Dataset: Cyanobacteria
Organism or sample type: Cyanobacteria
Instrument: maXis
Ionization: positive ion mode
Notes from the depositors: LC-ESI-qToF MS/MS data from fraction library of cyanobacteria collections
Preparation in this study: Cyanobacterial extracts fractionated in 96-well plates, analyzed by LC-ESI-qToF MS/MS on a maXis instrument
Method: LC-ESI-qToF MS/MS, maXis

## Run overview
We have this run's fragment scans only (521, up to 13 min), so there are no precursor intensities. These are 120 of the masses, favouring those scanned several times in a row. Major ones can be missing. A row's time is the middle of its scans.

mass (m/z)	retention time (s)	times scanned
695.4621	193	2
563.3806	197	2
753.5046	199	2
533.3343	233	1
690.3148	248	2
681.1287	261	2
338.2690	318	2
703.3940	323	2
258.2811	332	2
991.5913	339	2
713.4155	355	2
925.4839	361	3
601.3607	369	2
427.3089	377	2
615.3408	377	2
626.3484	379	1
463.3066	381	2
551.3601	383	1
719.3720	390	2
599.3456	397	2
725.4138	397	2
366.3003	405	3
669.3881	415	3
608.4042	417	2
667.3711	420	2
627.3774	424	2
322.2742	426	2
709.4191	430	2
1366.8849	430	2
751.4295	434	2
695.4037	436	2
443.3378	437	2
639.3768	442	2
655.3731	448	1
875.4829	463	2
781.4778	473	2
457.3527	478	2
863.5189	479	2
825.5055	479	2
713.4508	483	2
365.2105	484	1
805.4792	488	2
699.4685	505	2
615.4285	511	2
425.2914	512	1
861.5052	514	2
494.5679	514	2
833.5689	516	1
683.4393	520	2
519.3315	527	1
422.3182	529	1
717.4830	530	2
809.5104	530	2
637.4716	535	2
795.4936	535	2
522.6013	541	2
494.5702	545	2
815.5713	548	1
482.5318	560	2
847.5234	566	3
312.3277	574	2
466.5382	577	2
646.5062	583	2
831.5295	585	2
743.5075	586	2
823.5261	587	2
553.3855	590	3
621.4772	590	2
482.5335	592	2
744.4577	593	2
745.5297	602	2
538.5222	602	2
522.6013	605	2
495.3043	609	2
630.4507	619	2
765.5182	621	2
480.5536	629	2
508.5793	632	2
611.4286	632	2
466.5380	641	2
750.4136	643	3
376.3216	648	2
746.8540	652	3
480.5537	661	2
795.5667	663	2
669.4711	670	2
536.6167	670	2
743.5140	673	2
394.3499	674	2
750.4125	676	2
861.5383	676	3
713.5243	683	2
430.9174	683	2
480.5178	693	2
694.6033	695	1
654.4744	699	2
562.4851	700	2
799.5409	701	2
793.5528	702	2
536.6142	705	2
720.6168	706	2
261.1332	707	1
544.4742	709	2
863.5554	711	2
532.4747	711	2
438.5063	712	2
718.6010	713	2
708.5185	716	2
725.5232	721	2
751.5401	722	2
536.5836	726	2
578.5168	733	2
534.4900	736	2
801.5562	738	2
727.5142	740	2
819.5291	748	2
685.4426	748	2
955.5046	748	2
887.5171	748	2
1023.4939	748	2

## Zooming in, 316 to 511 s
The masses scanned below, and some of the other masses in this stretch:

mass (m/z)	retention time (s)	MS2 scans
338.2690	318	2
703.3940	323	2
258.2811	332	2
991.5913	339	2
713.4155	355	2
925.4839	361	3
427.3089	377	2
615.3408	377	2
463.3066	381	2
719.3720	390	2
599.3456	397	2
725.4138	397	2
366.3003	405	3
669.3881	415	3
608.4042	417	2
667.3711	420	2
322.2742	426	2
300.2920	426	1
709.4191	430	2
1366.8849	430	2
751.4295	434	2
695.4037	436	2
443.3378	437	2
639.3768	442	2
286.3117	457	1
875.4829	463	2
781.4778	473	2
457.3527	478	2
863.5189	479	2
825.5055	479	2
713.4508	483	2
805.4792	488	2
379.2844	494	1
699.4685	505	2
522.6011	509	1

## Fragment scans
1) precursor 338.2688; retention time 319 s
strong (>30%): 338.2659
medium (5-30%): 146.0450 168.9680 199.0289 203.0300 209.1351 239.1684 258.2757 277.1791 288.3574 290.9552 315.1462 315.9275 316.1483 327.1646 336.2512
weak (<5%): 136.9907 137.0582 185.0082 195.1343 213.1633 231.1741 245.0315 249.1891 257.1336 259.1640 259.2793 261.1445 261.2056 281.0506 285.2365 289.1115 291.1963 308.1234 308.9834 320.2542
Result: Ion formula probably C20H36NO3+.

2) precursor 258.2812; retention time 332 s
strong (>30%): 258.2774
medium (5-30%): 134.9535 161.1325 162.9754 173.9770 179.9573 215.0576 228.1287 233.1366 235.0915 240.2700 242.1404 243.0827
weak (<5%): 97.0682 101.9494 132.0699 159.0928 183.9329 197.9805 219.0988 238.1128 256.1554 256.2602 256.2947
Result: Ion formula probably C16H36NO+. A better scan would help confirm this.

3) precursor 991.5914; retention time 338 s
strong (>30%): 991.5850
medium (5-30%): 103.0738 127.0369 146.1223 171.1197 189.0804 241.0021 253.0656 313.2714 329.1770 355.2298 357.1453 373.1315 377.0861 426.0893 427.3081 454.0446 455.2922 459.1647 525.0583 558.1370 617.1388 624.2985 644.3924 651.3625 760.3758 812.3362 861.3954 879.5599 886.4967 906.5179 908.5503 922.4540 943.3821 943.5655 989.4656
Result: Ion formula probably C50H80N8NaO11+. This ion alone may not settle the call. (p = 0.69).
Fragment ions: 943.5655 C49H76N8NaO9+ (CH4O2 lost); 991.5850 precursor

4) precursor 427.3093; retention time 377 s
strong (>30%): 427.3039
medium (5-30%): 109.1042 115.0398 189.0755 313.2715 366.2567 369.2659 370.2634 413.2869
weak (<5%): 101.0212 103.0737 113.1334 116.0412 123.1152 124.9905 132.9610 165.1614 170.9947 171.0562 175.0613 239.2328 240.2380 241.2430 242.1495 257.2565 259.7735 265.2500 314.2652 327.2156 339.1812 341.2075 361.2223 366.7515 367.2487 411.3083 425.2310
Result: Ion formula probably C24H43O6+. A better scan would help confirm this.

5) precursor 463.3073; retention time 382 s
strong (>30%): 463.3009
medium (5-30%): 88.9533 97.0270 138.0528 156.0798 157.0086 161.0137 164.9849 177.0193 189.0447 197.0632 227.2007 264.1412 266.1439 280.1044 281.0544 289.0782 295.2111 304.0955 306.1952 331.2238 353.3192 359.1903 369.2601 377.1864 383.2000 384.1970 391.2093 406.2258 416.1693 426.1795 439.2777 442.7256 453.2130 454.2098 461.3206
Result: Ion formula probably C25H44NaO6+. This ion alone may not settle the call.

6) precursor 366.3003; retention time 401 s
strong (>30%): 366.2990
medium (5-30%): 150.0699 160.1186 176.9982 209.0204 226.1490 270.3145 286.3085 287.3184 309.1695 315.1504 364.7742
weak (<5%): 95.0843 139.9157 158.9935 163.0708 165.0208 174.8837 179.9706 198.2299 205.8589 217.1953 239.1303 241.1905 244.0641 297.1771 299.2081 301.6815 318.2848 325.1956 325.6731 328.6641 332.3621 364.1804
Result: Ion formula probably C22H40NO3+.

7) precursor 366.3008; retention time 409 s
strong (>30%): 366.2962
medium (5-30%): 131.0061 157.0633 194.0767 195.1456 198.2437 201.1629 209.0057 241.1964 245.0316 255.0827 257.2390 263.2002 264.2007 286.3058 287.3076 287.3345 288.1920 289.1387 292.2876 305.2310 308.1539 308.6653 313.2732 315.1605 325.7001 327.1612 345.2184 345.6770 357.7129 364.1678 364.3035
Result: Ion formula probably C20H41NNaO3+. This ion alone may not settle the call.

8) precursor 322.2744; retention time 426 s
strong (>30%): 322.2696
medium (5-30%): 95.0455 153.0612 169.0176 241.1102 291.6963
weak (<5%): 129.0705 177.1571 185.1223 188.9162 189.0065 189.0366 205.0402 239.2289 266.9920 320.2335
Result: Composition C18H37NNaO2+; not identified further. This ion alone may not settle the call.

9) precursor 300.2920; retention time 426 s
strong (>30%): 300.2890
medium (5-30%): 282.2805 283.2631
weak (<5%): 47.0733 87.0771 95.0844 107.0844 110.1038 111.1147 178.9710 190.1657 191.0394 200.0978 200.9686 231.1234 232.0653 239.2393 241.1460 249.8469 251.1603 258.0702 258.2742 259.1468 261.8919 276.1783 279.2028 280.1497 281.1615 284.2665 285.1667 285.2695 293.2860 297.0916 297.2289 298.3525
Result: Composition C18H38NO2+; not identified further.

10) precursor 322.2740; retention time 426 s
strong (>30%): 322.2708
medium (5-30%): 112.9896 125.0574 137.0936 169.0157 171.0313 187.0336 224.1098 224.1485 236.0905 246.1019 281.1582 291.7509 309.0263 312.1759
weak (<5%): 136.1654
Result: Composition C18H37NNaO2+; not identified further. This ion alone may not settle the call.

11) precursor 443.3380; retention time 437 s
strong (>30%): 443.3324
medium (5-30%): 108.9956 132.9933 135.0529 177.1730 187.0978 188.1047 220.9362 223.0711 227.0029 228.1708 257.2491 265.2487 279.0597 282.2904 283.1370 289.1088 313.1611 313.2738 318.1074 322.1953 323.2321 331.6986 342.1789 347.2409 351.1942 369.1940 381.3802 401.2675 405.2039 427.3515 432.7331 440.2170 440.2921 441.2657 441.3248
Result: Ion formula probably C23H48NaO6+. This ion alone may not settle the call.

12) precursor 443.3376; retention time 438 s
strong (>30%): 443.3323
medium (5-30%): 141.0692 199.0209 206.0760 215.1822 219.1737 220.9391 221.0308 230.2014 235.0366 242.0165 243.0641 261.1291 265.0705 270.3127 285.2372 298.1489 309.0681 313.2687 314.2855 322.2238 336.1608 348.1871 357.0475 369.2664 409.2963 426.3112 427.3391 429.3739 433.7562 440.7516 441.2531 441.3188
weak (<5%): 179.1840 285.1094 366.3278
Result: Ion formula probably C23H48NaO6+. This ion alone may not settle the call.

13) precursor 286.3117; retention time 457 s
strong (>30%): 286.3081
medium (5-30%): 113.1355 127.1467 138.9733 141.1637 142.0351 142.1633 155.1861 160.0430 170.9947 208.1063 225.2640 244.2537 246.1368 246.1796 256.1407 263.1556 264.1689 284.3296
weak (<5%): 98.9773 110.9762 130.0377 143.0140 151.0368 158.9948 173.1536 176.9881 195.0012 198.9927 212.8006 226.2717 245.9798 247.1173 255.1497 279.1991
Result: Ion formula probably C18H40NO+. A better scan would help confirm this.

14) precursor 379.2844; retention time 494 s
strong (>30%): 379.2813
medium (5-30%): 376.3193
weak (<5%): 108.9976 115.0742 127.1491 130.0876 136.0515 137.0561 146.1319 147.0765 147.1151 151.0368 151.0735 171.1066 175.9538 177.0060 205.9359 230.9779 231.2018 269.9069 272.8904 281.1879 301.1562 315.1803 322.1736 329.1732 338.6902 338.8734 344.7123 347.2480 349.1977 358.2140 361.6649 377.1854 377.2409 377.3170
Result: Composition C21H40NaO4+; not identified further. This ion alone may not settle the call.

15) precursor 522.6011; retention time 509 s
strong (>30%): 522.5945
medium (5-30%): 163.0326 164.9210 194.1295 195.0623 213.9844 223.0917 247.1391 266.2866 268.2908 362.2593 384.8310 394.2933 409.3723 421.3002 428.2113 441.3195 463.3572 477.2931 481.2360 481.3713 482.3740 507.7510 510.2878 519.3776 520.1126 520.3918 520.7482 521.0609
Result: Ion formula probably C36H76N+. A better scan would help confirm this.

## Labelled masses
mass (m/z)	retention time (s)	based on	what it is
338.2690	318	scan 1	tentatively C20H36NO3+
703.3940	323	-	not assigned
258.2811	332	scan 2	tentatively C16H36NO+
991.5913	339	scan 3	tentatively C50H80N8NaO11+
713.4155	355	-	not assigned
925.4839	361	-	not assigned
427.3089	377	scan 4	tentatively C24H43O6+
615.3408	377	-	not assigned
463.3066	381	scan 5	tentatively C25H44NaO6+, in a PEG-type series, so probably a contaminant
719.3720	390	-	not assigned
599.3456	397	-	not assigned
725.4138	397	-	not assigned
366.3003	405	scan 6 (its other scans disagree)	tentatively C22H40NO3+
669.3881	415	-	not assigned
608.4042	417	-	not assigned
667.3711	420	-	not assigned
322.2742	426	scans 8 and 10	probably C18H37NNaO2+
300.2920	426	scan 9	probably C18H38NO2+
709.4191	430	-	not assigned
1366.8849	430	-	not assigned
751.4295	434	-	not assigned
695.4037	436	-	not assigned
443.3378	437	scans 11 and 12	tentatively C23H48NaO6+
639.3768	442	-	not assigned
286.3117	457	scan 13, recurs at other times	tentatively C18H40NO+ (perhaps background, or a peak's tail)
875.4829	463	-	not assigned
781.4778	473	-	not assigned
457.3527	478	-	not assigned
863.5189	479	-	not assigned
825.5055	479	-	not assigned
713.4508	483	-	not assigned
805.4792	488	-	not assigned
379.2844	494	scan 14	probably C21H40NaO4+
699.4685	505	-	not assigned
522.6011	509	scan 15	tentatively C36H76N+